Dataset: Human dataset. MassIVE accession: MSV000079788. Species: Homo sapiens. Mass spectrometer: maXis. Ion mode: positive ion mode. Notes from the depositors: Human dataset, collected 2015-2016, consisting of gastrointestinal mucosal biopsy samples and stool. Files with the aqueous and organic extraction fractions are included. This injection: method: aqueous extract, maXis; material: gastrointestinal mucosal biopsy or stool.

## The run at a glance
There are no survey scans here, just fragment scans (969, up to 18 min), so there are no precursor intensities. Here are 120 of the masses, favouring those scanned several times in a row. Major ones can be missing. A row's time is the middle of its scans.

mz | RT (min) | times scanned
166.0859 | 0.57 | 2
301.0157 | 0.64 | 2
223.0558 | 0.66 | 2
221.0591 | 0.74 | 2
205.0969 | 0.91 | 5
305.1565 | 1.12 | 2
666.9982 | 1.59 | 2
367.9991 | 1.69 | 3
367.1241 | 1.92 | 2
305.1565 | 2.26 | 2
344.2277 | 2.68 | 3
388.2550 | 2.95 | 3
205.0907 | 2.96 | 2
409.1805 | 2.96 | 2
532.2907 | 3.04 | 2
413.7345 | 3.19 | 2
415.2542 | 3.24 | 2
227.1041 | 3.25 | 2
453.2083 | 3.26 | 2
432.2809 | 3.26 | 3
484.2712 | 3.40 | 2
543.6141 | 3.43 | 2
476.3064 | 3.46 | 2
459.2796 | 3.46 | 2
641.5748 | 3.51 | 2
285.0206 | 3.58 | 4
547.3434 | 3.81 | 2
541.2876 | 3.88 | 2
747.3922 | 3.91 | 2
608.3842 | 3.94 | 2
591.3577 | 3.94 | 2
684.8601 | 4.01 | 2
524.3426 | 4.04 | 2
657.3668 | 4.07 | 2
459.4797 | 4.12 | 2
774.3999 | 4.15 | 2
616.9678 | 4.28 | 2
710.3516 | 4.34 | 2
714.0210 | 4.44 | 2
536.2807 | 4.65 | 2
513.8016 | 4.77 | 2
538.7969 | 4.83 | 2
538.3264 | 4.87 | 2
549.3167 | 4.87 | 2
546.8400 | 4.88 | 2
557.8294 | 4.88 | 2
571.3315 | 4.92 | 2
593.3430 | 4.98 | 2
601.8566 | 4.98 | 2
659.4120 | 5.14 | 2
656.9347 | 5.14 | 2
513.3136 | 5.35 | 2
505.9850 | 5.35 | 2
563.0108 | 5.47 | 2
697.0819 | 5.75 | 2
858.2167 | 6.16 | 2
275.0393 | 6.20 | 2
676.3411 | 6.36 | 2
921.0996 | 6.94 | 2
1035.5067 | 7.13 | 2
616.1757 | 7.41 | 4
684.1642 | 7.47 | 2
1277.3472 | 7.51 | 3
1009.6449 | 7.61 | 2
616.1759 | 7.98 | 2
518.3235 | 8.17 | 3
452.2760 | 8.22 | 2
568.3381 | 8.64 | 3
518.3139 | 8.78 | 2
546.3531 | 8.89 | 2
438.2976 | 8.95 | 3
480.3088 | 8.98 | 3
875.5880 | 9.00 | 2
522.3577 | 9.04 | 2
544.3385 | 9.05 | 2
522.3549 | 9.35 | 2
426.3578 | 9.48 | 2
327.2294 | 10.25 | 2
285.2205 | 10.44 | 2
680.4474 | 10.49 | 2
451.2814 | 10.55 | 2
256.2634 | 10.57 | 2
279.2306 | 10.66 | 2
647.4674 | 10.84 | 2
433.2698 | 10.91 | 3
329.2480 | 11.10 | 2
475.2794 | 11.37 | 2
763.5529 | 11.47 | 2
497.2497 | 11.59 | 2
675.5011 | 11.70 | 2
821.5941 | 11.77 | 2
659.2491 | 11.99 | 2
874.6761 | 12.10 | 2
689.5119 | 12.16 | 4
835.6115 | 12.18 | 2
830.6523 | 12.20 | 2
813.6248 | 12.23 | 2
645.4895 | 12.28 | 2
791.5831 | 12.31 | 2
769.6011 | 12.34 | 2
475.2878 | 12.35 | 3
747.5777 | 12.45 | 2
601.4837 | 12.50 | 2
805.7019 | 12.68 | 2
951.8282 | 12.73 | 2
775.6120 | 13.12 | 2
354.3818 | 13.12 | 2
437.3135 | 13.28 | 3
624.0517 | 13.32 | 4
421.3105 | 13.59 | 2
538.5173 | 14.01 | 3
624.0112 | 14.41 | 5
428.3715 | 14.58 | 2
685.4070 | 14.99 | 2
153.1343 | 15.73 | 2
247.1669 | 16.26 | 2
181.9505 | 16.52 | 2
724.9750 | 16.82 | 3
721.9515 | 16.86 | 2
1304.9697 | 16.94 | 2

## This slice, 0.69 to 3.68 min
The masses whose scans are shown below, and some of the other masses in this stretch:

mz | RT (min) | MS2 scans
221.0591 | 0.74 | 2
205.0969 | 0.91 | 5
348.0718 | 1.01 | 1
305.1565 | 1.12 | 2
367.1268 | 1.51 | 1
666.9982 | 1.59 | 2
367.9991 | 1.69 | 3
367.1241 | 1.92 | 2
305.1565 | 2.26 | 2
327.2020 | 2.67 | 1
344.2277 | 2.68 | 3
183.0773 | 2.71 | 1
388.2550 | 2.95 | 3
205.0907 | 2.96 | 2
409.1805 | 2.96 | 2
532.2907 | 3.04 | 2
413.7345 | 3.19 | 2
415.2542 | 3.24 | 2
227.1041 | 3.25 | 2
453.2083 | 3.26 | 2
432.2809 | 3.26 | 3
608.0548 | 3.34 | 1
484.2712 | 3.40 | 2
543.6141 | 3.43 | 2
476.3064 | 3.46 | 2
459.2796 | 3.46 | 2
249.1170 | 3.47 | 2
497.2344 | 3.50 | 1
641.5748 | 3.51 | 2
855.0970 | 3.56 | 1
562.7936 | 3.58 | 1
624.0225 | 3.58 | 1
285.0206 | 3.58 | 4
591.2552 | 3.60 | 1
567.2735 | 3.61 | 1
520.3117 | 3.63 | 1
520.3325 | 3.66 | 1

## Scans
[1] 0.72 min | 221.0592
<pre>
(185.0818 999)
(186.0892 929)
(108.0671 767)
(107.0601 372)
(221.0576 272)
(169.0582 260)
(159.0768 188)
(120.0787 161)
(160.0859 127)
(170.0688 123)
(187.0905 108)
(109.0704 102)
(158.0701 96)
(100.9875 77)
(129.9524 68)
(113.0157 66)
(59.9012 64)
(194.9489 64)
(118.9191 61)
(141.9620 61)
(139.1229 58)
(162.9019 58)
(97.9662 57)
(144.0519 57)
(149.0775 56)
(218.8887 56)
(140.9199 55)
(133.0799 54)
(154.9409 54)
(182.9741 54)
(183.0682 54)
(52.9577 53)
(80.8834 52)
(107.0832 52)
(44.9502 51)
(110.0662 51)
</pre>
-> Ion C10H10ClN4+, likely [M+H]+ of C10H9ClN4; structure open. (p = 0.77).
Candidates for C10H9ClN4 [M+H]+, with the chance of each:
- 4-N-(6-chloropyridazin-3-yl)benzene-1,4-diamine, Nc1ccc(Nc2ccc(Cl)nn2)cc1, p=22%
- something else, p=78%
Peaks:
- 107.0601 C6H7N2+
- 113.0157 C6H6Cl+
- 158.0701 C9H8N3+ loss of CH2ClN
- 160.0859 C9H10N3+ loss of CClN
- 185.0818 C10H9N4+ loss of HCl
- 221.0576 C10H10ClN4+ precursor

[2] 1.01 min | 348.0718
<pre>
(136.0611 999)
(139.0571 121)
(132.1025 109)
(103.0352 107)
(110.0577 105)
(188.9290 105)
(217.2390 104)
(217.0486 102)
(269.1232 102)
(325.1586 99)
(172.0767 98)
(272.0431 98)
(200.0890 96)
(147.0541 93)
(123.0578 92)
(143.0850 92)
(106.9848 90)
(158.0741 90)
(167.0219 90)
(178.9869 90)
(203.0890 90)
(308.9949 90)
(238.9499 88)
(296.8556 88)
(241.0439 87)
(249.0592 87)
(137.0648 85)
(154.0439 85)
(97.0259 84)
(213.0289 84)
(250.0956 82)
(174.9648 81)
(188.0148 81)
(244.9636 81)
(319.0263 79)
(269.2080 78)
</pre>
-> Best ion formula, uncertain: C10H15N5O7P+. This scan alone may not settle the call. (p = 0.68).
Peaks:
- 147.0541 C8H7N2O+
- 167.0219 C3H8N2O4P+
- 217.0486 C6H10N4O3P+
- 249.0592 C10H9N4O4+
- 272.0431 C9H11N3O5P+ loss of CH4N2O2

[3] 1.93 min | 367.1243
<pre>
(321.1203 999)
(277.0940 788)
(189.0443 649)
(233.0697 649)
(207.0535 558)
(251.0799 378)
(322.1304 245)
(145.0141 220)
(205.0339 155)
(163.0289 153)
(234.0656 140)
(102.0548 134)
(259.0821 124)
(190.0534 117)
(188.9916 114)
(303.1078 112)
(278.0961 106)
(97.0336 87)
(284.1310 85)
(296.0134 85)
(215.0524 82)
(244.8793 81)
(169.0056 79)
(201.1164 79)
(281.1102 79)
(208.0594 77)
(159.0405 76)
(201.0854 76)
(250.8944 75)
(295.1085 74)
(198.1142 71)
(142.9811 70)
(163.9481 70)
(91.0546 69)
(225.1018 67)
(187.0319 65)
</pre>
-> Ranked ion formulas (unconfirmed): C18H18F3N2O3+ 0.24. Losses from the precursor: CH2O2 to 321.1203, CH2O2 + H2O to 303.1078. By mass alone: 102.0548 C4H8NO2+, 91.0546 C7H7+.

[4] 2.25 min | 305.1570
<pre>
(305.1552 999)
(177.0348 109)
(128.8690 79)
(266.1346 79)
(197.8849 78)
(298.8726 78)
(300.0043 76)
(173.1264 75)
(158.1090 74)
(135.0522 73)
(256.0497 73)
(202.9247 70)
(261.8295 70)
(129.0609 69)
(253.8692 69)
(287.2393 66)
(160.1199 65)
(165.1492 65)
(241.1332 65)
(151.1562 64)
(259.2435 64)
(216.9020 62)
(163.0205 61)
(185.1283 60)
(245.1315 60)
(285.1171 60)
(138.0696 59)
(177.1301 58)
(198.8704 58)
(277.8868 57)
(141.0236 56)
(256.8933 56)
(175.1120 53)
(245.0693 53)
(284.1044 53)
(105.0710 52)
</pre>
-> Best ion formula, uncertain: C12H26NaO7+. This spectrum alone may not be enough to confirm it.

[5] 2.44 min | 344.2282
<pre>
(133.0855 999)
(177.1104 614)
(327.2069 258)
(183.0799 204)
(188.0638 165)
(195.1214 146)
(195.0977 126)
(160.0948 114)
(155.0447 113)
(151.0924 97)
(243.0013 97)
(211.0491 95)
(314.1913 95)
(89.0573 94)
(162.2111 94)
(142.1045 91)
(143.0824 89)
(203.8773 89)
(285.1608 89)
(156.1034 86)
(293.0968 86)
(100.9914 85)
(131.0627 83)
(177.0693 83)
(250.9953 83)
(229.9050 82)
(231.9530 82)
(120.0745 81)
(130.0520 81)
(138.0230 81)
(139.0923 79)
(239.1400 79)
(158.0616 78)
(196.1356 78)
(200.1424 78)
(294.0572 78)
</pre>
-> Tentatively heptaethylene glycol, OCCOCCOCCOCCOCCOCCOCCO (C14H30O8, [M+NH4]+). (p = 0.58).
Candidates for C14H30O8 [M+NH4]+, with the chance of each:
- heptaethylene glycol, OCCOCCOCCOCCOCCOCCOCCO, p=58%
- something else, p=42%
Peaks:
- 133.0855 C6H13O3+
- 177.1104 C8H17O4+
- 195.1214 C8H19O5+

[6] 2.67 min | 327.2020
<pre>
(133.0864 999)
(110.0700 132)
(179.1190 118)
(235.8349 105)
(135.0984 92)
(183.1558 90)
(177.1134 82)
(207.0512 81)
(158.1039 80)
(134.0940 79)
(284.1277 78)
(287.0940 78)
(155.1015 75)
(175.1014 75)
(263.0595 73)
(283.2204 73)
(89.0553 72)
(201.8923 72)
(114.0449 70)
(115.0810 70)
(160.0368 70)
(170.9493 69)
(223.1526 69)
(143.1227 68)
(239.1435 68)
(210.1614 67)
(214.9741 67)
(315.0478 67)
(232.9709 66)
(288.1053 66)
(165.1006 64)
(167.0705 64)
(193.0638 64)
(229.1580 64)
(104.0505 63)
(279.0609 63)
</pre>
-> This mass peaks at the same time as that of scan 5, and together they fit one molecule, C14H30O8, as [M+NH4]+ there and [M+H]+ here. Tentatively heptaethylene glycol, OCCOCCOCCOCCOCCOCCOCCO (C14H30O8, [M+H]+). (p = 0.58).
Candidates for C14H30O8 [M+H]+, with the chance of each:
- heptaethylene glycol, OCCOCCOCCOCCOCCOCCOCCO, p=58%
- something else, p=42%
Peaks:
- 133.0864 C6H13O3+
- 167.0705 C9H11O3+
- 223.1526 C10H23O5+

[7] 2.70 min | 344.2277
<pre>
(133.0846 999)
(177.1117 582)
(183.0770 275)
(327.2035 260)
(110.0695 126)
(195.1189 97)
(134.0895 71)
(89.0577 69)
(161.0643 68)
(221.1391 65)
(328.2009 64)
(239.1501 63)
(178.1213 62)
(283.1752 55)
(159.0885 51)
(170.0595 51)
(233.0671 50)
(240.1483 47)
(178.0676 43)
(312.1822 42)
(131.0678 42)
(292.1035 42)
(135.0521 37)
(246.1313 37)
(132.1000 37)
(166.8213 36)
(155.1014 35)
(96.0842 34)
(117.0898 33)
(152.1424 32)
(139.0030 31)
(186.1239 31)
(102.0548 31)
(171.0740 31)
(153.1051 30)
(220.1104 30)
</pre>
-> Tentatively heptaethylene glycol, OCCOCCOCCOCCOCCOCCOCCO (C14H30O8, [M+NH4]+). (p = 0.58).
Candidates for C14H30O8 [M+NH4]+, with the chance of each:
- heptaethylene glycol, OCCOCCOCCOCCOCCOCCOCCO, p=58%
- something else, p=42%
Peaks:
- 133.0846 C6H13O3+
- 177.1117 C8H17O4+
- 178.1213 C11H16NO+
- 239.1501 C10H23O6+
- 283.1752 C12H27O7+ loss of C2H7NO

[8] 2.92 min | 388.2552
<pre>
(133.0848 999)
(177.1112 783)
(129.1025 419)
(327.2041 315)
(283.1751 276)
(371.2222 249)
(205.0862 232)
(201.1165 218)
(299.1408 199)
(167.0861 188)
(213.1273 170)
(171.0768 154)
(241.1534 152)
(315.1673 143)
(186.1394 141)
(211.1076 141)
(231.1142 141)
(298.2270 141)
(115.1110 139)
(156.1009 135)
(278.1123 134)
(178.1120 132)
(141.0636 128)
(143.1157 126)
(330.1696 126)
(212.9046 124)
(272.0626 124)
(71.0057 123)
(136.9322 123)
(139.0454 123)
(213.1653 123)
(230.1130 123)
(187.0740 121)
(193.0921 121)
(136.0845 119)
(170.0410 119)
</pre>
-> Best ion formula, uncertain: C16H38NO9+. This scan alone may not settle the call.

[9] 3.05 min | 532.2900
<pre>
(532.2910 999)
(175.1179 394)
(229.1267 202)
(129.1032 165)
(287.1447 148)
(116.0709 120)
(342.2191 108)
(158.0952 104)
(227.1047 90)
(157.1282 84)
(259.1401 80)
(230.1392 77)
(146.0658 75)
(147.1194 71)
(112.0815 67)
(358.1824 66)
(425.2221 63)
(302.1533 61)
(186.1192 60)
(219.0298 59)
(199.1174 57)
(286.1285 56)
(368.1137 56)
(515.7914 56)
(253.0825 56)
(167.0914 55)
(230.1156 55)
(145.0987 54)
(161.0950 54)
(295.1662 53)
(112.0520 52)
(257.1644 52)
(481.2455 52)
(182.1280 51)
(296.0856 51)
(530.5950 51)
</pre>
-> By mass alone: 129.1032 C6H13N2O+, 116.0709 C5H10NO2+.

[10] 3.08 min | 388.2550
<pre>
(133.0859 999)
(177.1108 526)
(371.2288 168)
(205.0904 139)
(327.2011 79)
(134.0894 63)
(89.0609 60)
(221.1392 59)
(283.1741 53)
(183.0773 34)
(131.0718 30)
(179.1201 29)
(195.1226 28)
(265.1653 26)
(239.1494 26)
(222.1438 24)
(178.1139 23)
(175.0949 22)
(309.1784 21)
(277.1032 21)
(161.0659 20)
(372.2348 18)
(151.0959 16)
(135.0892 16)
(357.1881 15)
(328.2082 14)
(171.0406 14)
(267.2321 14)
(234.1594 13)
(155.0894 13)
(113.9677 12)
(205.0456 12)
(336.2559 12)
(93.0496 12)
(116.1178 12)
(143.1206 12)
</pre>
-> Likely Octaethylene glycol, OCCOCCOCCOCCOCCOCCOCCOCCO (C16H34O9, [M+NH4]+). (p = 0.88).
Candidates for C16H34O9 [M+NH4]+, with the chance of each:
- Octaethylene glycol, OCCOCCOCCOCCOCCOCCOCCOCCO, p=88%
- something else, p=12%
Peaks:
- 133.0859 C6H13O3+ (piece *CCOCCOCCO)
- 177.1108 C8H17O4+ (piece *CCOCCOCCOCCO)
- 283.1741 C12H27O7+ (piece *OCCOCCOCCOCCOCCOCCO)
- 327.2011 C14H31O8+ (piece *OCCOCCOCCOCCOCCOCCOCCO)
- 371.2288 C16H35O9+ loss of NH3

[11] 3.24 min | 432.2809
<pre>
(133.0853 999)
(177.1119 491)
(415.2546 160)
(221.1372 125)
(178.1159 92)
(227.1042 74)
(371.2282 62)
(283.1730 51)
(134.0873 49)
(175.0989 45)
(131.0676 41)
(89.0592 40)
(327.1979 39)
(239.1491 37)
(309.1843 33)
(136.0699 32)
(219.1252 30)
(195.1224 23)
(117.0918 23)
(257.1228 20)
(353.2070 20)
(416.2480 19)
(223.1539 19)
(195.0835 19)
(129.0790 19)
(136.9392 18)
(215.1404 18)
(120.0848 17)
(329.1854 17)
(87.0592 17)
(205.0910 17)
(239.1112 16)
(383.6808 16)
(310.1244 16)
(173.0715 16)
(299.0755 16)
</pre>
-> Likely Nonaethylene glycol, OCCOCCOCCOCCOCCOCCOCCOCCOCCO (C18H38O10, [M+NH4]+). (p = 0.76).
Candidates for C18H38O10 [M+NH4]+, with the chance of each:
- Nonaethylene glycol, OCCOCCOCCOCCOCCOCCOCCOCCOCCO, p=76%
- something else, p=24%
Peaks:
- 89.0592 C4H9O2+ (piece *CCOCCO)
- 133.0853 C6H13O3+ (piece *CCOCCOCCO)
- 177.1119 C8H17O4+ (piece *CCOCCOCCOCCO)
- 221.1372 C10H21O5+ (piece *CCOCCOCCOCCOCCO)
- 227.1042 C15H15O2+
- 283.1730 C12H27O7+ (piece *OCCOCCOCCOCCOCCOCCO)
- 371.2282 C16H35O9+ (piece *OCCOCCOCCOCCOCCOCCOCCOCCO)
- 415.2546 C18H39O10+ loss of NH3

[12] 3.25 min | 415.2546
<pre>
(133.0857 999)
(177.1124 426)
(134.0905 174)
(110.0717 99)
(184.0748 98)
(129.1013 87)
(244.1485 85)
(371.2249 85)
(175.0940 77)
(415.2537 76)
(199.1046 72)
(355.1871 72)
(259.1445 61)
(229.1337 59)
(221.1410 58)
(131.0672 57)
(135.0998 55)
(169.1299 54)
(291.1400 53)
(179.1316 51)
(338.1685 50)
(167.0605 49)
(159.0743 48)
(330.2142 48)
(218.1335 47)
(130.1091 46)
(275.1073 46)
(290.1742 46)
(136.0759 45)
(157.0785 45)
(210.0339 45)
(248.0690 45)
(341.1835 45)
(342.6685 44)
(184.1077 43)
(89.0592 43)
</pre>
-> Comes out with scan 11, and the two masses fit one molecule, C18H38O10, as [M+NH4]+ there and [M+H]+ here. Likely Nonaethylene glycol, OCCOCCOCCOCCOCCOCCOCCOCCOCCO (C18H38O10, [M+H]+). (p = 0.81).
Candidates for C18H38O10 [M+H]+, with the chance of each:
- Nonaethylene glycol, OCCOCCOCCOCCOCCOCCOCCOCCOCCO, p=81%
- something else, p=19%
Peaks:
- 89.0592 C4H9O2+ (piece *CCOCCO)
- 133.0857 C6H13O3+ (piece *CCOCCOCCO)
- 177.1124 C8H17O4+ (piece *CCOCCOCCOCCO)
- 371.2249 C16H35O9+ loss of C2H4O
- 415.2537 C18H39O10+ precursor

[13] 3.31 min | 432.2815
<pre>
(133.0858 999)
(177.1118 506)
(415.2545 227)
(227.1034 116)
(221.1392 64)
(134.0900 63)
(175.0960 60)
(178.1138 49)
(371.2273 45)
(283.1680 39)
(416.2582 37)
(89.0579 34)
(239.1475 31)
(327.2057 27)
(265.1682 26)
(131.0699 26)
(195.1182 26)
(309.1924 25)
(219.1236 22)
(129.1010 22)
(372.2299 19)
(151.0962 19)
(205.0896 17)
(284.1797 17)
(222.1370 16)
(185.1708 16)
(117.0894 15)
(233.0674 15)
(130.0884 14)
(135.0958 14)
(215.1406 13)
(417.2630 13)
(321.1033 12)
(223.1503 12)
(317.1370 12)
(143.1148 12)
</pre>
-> Likely Nonaethylene glycol, OCCOCCOCCOCCOCCOCCOCCOCCOCCO (C18H38O10, [M+NH4]+). (p = 0.76). Class: Organooxygen compounds.
Candidates for C18H38O10 [M+NH4]+, with the chance of each:
- Nonaethylene glycol, OCCOCCOCCOCCOCCOCCOCCOCCOCCO, p=76%
- something else, p=24%
Peaks:
- 133.0858 C6H13O3+ (piece *CCOCCOCCO)
- 175.0960 C8H15O4+
- 177.1118 C8H17O4+ (piece *CCOCCOCCOCCO)
- 221.1392 C10H21O5+ (piece *CCOCCOCCOCCOCCO)
- 371.2273 C16H35O9+ (piece *OCCOCCOCCOCCOCCOCCOCCOCCO)
- 415.2545 C18H39O10+ loss of NH3

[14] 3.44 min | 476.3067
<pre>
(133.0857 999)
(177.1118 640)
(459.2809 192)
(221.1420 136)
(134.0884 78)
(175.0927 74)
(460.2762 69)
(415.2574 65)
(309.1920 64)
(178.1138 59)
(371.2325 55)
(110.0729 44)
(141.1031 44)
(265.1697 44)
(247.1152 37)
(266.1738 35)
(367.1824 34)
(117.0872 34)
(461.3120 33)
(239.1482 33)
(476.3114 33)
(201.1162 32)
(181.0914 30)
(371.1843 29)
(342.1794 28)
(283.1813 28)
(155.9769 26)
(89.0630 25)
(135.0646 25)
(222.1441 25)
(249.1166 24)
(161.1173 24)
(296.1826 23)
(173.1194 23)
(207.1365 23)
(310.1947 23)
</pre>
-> Likely decaethylene glycol, OCCOCCOCCOCCOCCOCCOCCOCCOCCOCCO (C20H42O11, [M+NH4]+). (p = 0.73).
Candidates for C20H42O11 [M+NH4]+, with the chance of each:
- decaethylene glycol, OCCOCCOCCOCCOCCOCCOCCOCCOCCOCCO, p=73%
- something else, p=27%
Peaks:
- 133.0857 C6H13O3+ (piece *CCOCCOCCO)
- 177.1118 C8H17O4+ (piece *CCOCCOCCOCCO)
- 459.2809 C20H43O11+ loss of NH3
- 460.2762 C19H42NO11+ loss of CH4

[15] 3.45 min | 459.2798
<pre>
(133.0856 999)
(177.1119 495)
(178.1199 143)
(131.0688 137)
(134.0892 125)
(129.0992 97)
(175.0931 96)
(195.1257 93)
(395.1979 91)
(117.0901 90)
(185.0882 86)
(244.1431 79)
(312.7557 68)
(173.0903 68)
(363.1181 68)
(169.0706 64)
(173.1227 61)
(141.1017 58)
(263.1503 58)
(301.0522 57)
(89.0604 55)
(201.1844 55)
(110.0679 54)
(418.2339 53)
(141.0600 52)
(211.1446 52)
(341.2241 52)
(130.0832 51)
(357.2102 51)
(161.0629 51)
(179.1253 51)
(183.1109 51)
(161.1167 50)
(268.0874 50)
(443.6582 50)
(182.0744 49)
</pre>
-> Comes out with scan 14, and the two masses fit one molecule, C20H42O11, as [M+NH4]+ there and [M+H]+ here. Likely decaethylene glycol, OCCOCCOCCOCCOCCOCCOCCOCCOCCOCCO (C20H42O11, [M+H]+). (p = 0.81).
Candidates for C20H42O11 [M+H]+, with the chance of each:
- decaethylene glycol, OCCOCCOCCOCCOCCOCCOCCOCCOCCOCCO, p=81%
- something else, p=19%
Peaks:
- 89.0604 C4H9O2+ (piece *CCOCCO)
- 117.0901 C6H13O2+
- 131.0688 C6H11O3+
- 133.0856 C6H13O3+ (piece *CCOCCOCCO)
- 161.1167 C8H17O3+
- 169.0706 C5H13O6+
- 177.1119 C8H17O4+ (piece *CCOCCOCCOCCO)
- 201.1844 C12H25O2+
- 357.2102 C15H33O9+

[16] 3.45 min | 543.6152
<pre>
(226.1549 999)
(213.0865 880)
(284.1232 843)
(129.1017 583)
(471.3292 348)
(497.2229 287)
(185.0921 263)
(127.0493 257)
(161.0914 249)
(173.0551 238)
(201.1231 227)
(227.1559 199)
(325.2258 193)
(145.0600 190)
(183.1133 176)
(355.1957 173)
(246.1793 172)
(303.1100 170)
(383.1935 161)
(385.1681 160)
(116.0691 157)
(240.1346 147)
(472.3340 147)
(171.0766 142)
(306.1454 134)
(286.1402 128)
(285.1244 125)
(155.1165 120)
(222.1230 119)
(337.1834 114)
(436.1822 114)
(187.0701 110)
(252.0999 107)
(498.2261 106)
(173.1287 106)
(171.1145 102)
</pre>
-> By mass alone: 116.0691 C5H10NO2+.

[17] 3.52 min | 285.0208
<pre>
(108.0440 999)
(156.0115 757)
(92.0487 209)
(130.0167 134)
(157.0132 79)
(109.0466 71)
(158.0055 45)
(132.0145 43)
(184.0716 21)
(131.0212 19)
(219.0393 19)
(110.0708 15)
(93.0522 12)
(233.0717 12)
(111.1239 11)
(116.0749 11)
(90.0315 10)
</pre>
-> Likely Sulfachloropyridazine, Nc1ccc(S(=O)(=O)Nc2ccc(Cl)nn2)cc1 (C10H9ClN4O2S, [M+H]+). (p = 0.77).
Candidates for C10H9ClN4O2S [M+H]+, with the chance of each:
- Sulfachloropyridazine, Nc1ccc(S(=O)(=O)Nc2ccc(Cl)nn2)cc1, p=77%
- Sulfaclozine, Nc1ccc(S(=O)(=O)Nc2cncc(Cl)n2)cc1, p=4%
- something else, p=19%
Peaks:
- 92.0487 C6H6N+ (piece *c1ccc(N)cc1)
- 108.0440 C6H6NO+
- 130.0167 C4H5ClN3+ (piece *Nc1ccc(Cl)nn1)
- 156.0115 C6H6NO2S+ (piece *S(=O)(=O)c1ccc(N)cc1)

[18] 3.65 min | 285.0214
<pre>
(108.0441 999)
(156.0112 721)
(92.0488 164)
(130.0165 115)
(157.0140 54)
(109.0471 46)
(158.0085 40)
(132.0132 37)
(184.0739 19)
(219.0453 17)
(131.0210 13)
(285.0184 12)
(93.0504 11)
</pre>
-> Likely Sulfachloropyridazine, Nc1ccc(S(=O)(=O)Nc2ccc(Cl)nn2)cc1 (C10H9ClN4O2S, [M+H]+). (p = 0.78). Class: Benzene and substituted derivatives.
Candidates for C10H9ClN4O2S [M+H]+, with the chance of each:
- Sulfachloropyridazine, Nc1ccc(S(=O)(=O)Nc2ccc(Cl)nn2)cc1, p=78%
- Sulfaclozine, Nc1ccc(S(=O)(=O)Nc2cncc(Cl)n2)cc1, p=4%
- something else, p=18%
Peaks:
- 92.0488 C6H6N+ (piece *c1ccc(N)cc1)
- 108.0441 C6H6NO+
- 130.0165 C4H5ClN3+ (piece *Nc1ccc(Cl)nn1)
- 156.0112 C6H6NO2S+ (piece *S(=O)(=O)c1ccc(N)cc1)
- 285.0184 C10H10ClN4O2S+ precursor

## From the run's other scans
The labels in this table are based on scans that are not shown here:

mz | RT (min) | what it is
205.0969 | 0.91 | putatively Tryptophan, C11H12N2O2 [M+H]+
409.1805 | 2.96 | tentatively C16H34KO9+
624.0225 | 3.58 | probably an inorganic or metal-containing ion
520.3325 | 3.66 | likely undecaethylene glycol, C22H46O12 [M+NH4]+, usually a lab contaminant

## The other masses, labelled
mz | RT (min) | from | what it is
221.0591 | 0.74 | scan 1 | probably C10H9ClN4 [M+H]+
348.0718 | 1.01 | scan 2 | tentatively C10H15N5O7P+
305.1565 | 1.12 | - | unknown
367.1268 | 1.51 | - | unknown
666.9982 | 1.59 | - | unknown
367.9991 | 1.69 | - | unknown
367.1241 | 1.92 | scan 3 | unknown
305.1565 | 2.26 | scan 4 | tentatively C12H26NaO7+
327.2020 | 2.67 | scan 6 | tentatively heptaethylene glycol, C14H30O8 [M+H]+, usually a lab contaminant
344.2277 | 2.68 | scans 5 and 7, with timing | probably [M+NH4]+ of the molecule that gives 327.2020 (tentatively heptaethylene glycol), usually a lab contaminant
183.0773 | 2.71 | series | probably a PEG-type polymer or detergent, in a series 44.026 Da apart in neutral mass
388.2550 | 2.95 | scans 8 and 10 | likely Octaethylene glycol, C16H34O9 [M+NH4]+, usually a lab contaminant
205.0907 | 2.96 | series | probably a PEG-type polymer or detergent, in a series 44.026 Da apart in neutral mass
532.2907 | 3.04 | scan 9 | unknown
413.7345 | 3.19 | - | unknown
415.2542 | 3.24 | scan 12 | likely Nonaethylene glycol, C18H38O10 [M+H]+, usually a lab contaminant
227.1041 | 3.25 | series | probably a PEG-type polymer or detergent, in a series 44.026 Da apart in neutral mass
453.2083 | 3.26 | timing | probably [M+K]+ of the molecule that gives 415.2542 (likely Nonaethylene glycol), usually a lab contaminant
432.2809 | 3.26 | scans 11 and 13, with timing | probably [M+NH4]+ of the molecule that gives 415.2542 (likely Nonaethylene glycol), usually a lab contaminant
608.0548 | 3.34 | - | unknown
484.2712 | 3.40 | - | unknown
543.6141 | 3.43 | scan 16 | unknown
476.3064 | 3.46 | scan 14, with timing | probably [M+NH4]+ of the molecule that gives 459.2796 (likely decaethylene glycol), usually a lab contaminant
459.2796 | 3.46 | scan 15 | likely decaethylene glycol, C20H42O11 [M+H]+, usually a lab contaminant
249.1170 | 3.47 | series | probably a PEG-type polymer or detergent, in a series 44.026 Da apart in neutral mass
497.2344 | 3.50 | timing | probably [M+K]+ of the molecule that gives 459.2796 (likely decaethylene glycol), usually a lab contaminant
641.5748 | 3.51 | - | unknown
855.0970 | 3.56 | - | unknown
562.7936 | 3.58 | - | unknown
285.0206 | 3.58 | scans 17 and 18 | likely Sulfachloropyridazine, C10H9ClN4O2S [M+H]+, often an added standard
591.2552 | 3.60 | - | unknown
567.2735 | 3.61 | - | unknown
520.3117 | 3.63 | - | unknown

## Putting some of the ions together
- At 2.67 min, 2 masses probably come from one molecule, tentatively heptaethylene glycol (C14H30O8), usually a lab contaminant: 327.2020 [M+H]+ and 344.2277 [M+NH4]+.
- At 3.24 min, 3 masses probably come from one molecule, likely Nonaethylene glycol (C18H38O10), usually a lab contaminant: 415.2542 [M+H]+, 432.2809 [M+NH4]+ and 453.2083 [M+K]+.
- At 3.46 min, 3 masses probably come from one molecule, likely decaethylene glycol (C20H42O11), usually a lab contaminant: 459.2796 [M+H]+, 476.3064 [M+NH4]+ and 497.2344 [M+K]+.